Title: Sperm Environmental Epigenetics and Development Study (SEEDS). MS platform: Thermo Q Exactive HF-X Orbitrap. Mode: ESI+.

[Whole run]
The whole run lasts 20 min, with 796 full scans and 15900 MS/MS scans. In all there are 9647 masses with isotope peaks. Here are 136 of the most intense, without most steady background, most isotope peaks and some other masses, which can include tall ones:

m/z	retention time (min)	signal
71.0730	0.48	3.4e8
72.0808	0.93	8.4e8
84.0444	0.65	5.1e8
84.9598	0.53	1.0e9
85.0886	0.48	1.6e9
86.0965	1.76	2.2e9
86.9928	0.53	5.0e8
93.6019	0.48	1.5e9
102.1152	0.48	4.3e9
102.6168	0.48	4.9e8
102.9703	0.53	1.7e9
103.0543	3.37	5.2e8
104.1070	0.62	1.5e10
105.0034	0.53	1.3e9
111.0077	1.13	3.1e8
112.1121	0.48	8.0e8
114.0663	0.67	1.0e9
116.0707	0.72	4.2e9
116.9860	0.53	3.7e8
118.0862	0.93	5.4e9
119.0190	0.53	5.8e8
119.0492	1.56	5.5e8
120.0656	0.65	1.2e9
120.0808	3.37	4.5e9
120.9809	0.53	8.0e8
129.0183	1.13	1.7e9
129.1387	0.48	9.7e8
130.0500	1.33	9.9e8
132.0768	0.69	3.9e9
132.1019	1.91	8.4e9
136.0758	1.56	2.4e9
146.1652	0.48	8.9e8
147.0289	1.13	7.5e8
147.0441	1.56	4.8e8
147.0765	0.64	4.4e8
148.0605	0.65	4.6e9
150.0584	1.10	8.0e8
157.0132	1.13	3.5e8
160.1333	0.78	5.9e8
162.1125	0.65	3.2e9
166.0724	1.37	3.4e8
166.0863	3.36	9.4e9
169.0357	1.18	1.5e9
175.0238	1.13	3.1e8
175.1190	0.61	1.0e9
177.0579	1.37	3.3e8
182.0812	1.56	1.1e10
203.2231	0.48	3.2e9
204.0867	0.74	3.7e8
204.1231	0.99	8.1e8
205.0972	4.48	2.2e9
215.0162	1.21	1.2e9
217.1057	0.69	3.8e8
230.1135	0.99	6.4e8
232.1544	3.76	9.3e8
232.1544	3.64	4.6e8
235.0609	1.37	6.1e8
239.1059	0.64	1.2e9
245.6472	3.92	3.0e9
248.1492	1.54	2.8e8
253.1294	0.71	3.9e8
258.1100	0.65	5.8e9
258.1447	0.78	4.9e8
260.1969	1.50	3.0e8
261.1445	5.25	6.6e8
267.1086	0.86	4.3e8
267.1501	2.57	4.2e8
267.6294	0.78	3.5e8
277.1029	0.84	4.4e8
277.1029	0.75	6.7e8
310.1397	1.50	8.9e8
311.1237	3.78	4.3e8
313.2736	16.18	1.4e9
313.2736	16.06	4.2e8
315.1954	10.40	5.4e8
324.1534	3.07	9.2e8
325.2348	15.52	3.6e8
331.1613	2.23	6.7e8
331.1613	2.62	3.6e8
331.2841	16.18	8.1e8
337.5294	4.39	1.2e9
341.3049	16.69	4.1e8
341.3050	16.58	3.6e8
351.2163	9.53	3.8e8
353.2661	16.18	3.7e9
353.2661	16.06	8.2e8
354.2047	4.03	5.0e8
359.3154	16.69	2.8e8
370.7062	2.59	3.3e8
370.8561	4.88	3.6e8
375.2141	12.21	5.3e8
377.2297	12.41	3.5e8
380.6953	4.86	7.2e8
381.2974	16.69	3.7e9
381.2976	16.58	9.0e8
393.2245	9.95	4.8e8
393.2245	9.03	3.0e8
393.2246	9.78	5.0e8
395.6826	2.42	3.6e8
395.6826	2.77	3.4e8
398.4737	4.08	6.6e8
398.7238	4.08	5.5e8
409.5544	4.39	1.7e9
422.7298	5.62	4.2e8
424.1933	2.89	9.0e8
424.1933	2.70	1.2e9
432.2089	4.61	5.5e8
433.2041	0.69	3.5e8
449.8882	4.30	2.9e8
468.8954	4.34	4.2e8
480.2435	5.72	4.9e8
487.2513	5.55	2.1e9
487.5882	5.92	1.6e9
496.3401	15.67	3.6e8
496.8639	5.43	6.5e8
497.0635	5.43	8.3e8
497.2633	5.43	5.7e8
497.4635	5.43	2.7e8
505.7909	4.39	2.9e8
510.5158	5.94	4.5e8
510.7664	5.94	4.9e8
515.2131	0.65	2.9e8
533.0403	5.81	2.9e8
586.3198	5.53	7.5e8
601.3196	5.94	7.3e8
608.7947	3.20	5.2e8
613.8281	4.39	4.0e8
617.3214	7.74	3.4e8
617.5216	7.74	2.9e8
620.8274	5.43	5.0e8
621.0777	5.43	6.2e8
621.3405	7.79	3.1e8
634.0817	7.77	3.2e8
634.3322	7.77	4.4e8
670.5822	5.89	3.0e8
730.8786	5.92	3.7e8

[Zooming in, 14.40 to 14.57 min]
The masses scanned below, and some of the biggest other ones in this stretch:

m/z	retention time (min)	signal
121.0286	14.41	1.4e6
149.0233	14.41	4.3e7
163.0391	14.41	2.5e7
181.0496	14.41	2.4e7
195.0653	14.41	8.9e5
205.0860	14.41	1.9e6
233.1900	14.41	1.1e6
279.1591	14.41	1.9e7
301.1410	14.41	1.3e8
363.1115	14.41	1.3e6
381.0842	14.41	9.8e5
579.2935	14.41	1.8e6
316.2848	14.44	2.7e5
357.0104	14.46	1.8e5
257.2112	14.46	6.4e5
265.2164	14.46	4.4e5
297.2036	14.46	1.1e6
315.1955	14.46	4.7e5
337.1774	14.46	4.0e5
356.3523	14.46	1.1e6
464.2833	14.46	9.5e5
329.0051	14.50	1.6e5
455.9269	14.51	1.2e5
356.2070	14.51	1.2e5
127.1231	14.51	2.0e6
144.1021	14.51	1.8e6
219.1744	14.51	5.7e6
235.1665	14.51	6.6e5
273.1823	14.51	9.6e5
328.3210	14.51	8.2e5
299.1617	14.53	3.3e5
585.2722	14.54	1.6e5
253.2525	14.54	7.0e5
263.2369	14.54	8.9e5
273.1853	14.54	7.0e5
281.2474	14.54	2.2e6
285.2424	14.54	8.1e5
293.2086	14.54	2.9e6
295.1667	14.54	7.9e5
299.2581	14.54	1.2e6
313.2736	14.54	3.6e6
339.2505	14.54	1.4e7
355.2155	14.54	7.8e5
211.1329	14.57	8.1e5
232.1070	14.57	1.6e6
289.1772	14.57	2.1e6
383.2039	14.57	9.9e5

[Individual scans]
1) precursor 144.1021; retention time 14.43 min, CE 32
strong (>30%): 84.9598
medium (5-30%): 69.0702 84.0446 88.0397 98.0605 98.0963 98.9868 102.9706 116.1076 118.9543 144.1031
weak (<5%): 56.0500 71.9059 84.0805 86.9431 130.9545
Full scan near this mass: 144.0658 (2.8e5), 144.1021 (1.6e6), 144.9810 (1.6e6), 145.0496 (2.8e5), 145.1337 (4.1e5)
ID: Composition C7H14NO2+; not identified further. Much of the strong signal is not assigned to this ion.

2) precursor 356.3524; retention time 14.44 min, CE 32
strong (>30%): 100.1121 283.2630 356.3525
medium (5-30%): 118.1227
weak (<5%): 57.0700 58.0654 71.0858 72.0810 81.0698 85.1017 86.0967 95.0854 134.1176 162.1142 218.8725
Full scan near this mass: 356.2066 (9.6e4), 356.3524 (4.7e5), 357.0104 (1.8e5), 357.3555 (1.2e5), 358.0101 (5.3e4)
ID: Likely 2-(diethylamino)ethyl hexadecanoate, CCCCCCCCCCCCCCCC(=O)OCCN(CC)CC or a close isomer (C22H45NO2, [M+H]+). Confidence 0.74. Likely class: Fatty Acyls.
Assigned peaks:
  57.0700 C4H9+
  72.0810 C4H10N+
  86.0967 C5H12N+
  100.1121 C6H14N+
  118.1227 C6H16NO+
  283.2630 C18H35O2+ loss of C4H11N
  356.3525 C22H46NO2+ (precursor)

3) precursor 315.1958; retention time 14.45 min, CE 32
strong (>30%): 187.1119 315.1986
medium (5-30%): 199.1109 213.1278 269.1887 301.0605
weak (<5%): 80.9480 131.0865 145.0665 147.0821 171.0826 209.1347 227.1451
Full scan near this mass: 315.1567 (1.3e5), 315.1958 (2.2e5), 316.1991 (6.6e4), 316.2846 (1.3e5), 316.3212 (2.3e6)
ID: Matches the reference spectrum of 1,4a-dimethyl-9-oxo-7-propan-2-yl-3,4,10,10a-tetrahydro-2H-phenanthrene-1-carboxylic acid. Formula C20H26O3, ion [M+H]+, structure CC(C)c1ccc2c(c1)C(=O)CC1C(C)(C(=O)O)CCCC21C. (Lipids and lipid-like molecules > Prenol lipids).
Assigned peaks:
  131.0865 C10H11+
  187.1119 C13H15O+
  213.1278 C15H17O+
  315.1986 C20H27O3+ (precursor)

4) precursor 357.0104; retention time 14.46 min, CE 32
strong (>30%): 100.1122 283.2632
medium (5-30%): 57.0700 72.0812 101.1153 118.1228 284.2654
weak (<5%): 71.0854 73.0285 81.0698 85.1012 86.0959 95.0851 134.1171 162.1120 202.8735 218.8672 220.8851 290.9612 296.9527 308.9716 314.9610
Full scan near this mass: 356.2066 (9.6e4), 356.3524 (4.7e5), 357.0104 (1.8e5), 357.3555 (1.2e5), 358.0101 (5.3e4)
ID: Likely inorganic or metal-containing ion. A better scan would help confirm this. Confidence 0.78. The spectrum may be mixed.

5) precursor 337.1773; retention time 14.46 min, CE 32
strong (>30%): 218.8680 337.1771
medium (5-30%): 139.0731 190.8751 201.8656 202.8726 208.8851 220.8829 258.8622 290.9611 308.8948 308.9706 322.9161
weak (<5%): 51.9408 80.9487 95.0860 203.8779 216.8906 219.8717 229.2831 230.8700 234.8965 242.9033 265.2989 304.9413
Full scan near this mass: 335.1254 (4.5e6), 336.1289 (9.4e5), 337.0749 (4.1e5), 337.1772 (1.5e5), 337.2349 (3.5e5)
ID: Comes out with scan 3, and together they fit one molecule, C20H26O3, as [M+H]+ there and [M+Na]+ here. From this scan alone: Tentative composition C17H30KO4+. Another ion of the same compound would help confirm this. The spectrum may be mixed.

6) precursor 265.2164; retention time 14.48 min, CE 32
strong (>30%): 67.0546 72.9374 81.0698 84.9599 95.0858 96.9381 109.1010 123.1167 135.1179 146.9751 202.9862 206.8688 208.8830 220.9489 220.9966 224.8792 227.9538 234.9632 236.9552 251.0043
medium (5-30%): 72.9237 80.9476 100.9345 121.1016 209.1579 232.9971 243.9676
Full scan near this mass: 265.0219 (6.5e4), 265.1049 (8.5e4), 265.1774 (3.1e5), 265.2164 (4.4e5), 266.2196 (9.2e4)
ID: Tentative composition C17H29O2+. Much of the strong signal is not assigned to this ion. The spectrum may be mixed.

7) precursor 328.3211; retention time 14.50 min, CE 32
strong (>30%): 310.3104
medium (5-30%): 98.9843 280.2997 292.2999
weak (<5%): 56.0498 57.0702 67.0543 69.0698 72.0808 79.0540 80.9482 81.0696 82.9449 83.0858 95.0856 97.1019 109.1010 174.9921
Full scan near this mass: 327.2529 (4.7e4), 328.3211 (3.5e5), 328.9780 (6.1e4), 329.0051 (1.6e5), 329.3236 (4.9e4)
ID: Likely formula C20H41NO2 ([M+H]+, ion C20H42NO2+). Confidence 0.95. Likely class: Organooxygen compounds.
Assigned peaks:
  95.0856 C7H11+
  280.2997 C19H38N+ loss of CH4O2
  292.2999 C20H38N+ loss of 2 H2O
  310.3104 C20H40NO+ loss of H2O

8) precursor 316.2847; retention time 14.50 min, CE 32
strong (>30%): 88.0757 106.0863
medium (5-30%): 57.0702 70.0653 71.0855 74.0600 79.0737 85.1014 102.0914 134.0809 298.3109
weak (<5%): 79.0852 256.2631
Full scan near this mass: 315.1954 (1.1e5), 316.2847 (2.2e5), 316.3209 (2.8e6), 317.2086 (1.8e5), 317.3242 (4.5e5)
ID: Likely formula C18H37NO3 ([M+H]+, ion C18H38NO3+). Confidence 0.70. The spectrum may be mixed.
Assigned peaks:
  57.0702 C4H9+
  70.0653 C4H8N+
  71.0855 C5H11+
  74.0600 C3H8NO+
  85.1014 C6H13+
  88.0757 C4H10NO+
  102.0914 C5H12NO+
  106.0863 C4H12NO2+
  134.0809 C5H12NO3+
  256.2631 C16H34NO+ loss of C2H4O2
Ranked candidates for C18H37NO3 [M+H]+:
  N,N-bis(2-hydroxyethyl)tetradecanamide, CCCCCCCCCCCCCC(=O)N(CCO)CCO 0.25
  something else 0.75

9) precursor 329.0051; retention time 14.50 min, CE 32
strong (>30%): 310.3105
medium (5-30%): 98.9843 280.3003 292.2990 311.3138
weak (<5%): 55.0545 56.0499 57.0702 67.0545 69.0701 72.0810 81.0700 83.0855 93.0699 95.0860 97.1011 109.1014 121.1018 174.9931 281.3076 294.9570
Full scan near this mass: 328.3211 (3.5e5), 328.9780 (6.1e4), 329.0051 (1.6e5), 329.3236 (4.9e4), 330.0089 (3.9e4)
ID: Likely inorganic or metal-containing ion. A better scan would help confirm this. Confidence 0.78. The spectrum may be mixed.

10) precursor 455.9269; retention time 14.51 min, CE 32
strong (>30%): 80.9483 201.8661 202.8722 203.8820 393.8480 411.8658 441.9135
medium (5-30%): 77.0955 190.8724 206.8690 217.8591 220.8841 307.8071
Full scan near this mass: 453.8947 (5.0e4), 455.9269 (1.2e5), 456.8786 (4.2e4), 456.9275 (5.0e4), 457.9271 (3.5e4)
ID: Likely inorganic or metal-containing ion. Confidence 0.80.

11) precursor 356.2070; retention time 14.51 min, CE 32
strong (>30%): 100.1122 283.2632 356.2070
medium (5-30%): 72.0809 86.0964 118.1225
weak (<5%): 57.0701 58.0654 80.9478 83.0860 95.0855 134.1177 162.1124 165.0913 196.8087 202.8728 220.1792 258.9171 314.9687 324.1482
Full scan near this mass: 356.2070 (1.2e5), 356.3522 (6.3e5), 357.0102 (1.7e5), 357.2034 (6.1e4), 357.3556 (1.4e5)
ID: Small ions: 118.1225 C6H16NO+, 100.1122 C6H14N+, 86.0964 C5H12N+, 72.0809 C4H10N+. The spectrum may be mixed.

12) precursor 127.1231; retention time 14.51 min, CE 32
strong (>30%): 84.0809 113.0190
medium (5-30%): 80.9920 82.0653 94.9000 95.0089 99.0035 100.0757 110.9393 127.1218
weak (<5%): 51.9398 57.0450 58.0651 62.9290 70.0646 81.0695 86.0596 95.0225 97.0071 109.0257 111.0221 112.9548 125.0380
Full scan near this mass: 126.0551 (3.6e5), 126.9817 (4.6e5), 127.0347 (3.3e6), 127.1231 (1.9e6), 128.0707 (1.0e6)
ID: Tentative composition C7H15N2+. This spectrum alone may not be enough to confirm it. Much of the strong signal is not assigned to this ion. The spectrum may be mixed.

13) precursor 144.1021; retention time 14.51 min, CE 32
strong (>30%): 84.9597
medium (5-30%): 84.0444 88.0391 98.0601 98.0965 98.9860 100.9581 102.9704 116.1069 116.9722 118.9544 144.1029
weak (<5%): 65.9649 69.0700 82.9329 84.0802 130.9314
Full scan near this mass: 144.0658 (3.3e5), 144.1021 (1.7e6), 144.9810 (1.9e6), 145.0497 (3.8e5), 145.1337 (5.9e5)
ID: Composition C7H14NO2+; not identified further. Much of the strong signal is not assigned to this ion.

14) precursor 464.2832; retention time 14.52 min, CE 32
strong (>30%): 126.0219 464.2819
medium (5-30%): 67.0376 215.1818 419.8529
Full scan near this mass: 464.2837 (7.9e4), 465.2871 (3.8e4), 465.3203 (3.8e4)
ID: [M+H-H2O]+ of C26H43NO5S; a weak lead is CC(CCC(=O)NCCS(=O)(=O)O)C1CCC2C3CC=C4CC(O)CCC4(C)C3CCC12C or something close to it.

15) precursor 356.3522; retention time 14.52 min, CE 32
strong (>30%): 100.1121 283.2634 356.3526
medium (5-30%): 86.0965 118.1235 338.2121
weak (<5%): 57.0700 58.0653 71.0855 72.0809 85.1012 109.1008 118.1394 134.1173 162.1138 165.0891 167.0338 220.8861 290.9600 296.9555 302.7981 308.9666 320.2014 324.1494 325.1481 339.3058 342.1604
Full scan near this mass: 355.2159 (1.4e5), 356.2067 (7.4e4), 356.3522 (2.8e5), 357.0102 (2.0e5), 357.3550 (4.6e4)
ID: Likely 2-(diethylamino)ethyl hexadecanoate, CCCCCCCCCCCCCCCC(=O)OCCN(CC)CC or a close isomer (C22H45NO2, [M+H]+). Confidence 0.71. Likely class: Fatty Acyls.
Assigned peaks:
  57.0700 C4H9+
  71.0855 C5H11+
  72.0809 C4H10N+
  86.0965 C5H12N+
  100.1121 C6H14N+
  118.1235 C6H16NO+
  134.1173 C6H16NO2+
  283.2634 C18H35O2+ loss of C4H11N
  356.3526 C22H46NO2+ (precursor)

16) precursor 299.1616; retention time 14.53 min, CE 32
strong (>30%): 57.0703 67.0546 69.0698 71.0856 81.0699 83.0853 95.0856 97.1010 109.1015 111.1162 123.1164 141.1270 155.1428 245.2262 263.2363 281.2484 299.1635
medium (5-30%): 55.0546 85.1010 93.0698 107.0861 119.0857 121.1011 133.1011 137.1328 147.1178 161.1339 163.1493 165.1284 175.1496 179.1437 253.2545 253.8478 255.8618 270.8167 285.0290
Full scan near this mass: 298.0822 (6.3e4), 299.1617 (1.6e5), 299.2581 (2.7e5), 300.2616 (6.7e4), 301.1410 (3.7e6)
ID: Composition C17H24NaO3+; not identified further. Another ion of the same compound would help confirm this. Confidence 0.91.
Assigned peaks:
  55.0546 C4H7+
  57.0703 C4H9+
  67.0546 C5H7+
  69.0698 C5H9+
  71.0856 C5H11+
  81.0699 C6H9+
  83.0853 C6H11+
  85.1010 C6H13+
  93.0698 C7H9+
  95.0856 C7H11+
  97.1010 C7H13+
  107.0861 C8H11+
  109.1015 C8H13+
  111.1162 C8H15+
  119.0857 C9H11+
  121.1011 C9H13+
  123.1164 C9H15+
  133.1011 C10H13+
  137.1328 C10H17+
  141.1270 C9H17O+
  147.1178 C11H15+
  155.1428 C10H19O+
  163.1493 C12H19+
  165.1284 C11H17O+
  179.1437 C12H19O+
  299.1635 C17H24NaO3+ (precursor)

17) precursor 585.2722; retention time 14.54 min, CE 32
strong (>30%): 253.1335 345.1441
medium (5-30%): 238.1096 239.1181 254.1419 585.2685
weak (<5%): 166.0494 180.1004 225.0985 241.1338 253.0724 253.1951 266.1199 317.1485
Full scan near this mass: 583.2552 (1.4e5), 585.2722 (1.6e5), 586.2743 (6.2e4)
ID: Likely formula C33H36N4O6 ([M+H]+, ion C33H37N4O6+). Confidence 0.96. Likely class: Tetrapyrroles and derivatives.
Assigned peaks:
  238.1096 C15H14N2O+•
  239.1181 C15H15N2O+
  241.1338 C15H17N2O+
  253.1335 C16H17N2O+
  254.1419 C16H18N2O+•
  345.1441 C18H21N2O5+
  585.2685 C33H37N4O6+ (precursor)
Ranked candidates for C33H36N4O6 [M+H]+:
  C=CC1=C(C)C(=Cc2[nH]c(Cc3[nH]c(C=C4NC(=O)C(C)=C4CCC(=O)O)c(CCC(=O)O)c3C)c(C)c2C=C)NC1=O 0.07
  C=CC1=C(C)C(=O)NC1=Cc1[nH]c(Cc2[nH]c(C=C3NC(=O)C(C)=C3CCC(=O)O)c(CCC(=O)O)c2C)c(C)c1C=C 0.06
  C=CC1=C(C)C(=O)NC1=Cc1[nH]c(Cc2[nH]c(C=C3NC(=O)C(C)=C3CCC(=O)O)c(CCC(=O)O)c2C)c(C=C)c1C 0.05
  something else 0.82

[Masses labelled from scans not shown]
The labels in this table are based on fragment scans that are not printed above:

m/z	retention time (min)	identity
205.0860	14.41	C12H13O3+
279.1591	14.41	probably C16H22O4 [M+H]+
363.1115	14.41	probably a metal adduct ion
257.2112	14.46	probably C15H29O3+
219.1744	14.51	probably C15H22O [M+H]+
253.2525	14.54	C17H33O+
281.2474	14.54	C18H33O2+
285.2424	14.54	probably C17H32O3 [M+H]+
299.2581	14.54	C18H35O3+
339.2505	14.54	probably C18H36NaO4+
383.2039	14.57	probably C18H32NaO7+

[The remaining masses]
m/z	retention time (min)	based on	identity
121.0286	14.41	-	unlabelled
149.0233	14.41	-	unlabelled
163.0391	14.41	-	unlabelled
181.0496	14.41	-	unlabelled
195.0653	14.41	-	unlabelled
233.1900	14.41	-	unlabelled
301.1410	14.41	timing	probably [M+Na]+ of the molecule that gives 279.1591 (C16H22O4)
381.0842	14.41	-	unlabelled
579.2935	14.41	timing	probably [2M+Na]+ of the molecule that gives 279.1591 (C16H22O4)
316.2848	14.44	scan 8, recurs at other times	probably C18H37NO3 [M+H]+ (the spectrum may be mixed) (perhaps background, or a peak's tail)
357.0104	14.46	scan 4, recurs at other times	probably an inorganic or metal-containing ion (perhaps background, or a peak's tail)
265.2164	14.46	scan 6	tentatively C17H29O2+ (the spectrum may be mixed)
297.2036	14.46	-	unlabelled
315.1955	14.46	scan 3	putatively 1,4a-dimethyl-9-oxo-7-propan-2-yl-3,4,10,10a-tetrahydro-2H-phenanthrene-1-carboxylic acid, C20H26O3 [M+H]+
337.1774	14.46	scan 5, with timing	tentatively C17H30KO4+ (the spectrum may be mixed), though it may just be [M+Na]+ of the molecule that gives 315.1955 (C20H26O3)
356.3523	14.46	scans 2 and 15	likely 2-(diethylamino)ethyl hexadecanoate or an isomer, C22H45NO2 [M+H]+, usually a lab contaminant
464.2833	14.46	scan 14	tentatively CC(CCC(=O)NCCS(=O)(=O)O)C1CCC2C3CC=C4CC(O)CCC4(C)C3CCC12C or an isomer, C26H43NO5S [M+H-H2O]+
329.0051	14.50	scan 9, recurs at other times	probably an inorganic or metal-containing ion (perhaps background, or a peak's tail)
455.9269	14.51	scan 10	probably an inorganic or metal-containing ion
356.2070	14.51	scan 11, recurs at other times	unlabelled (perhaps background, or a peak's tail)
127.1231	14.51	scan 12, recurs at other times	tentatively C7H15N2+ (the spectrum may be mixed) (perhaps background, or a peak's tail)
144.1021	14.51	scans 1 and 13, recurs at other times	probably C7H14NO2+ (the spectrum may be mixed) (perhaps background, or a peak's tail)
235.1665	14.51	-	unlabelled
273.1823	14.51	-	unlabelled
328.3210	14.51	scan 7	probably C20H41NO2 [M+H]+
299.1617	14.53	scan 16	probably C17H24NaO3+
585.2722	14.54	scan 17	probably C33H36N4O6 [M+H]+
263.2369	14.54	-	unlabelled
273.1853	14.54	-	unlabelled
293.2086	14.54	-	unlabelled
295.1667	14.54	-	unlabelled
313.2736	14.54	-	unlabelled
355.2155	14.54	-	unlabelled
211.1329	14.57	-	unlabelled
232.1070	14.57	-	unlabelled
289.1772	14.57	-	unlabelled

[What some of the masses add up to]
- At 14.41 min, 3 masses probably come from one molecule, C16H22O4: 279.1591 [M+H]+, 301.1410 [M+Na]+ and 579.2935 [2M+Na]+.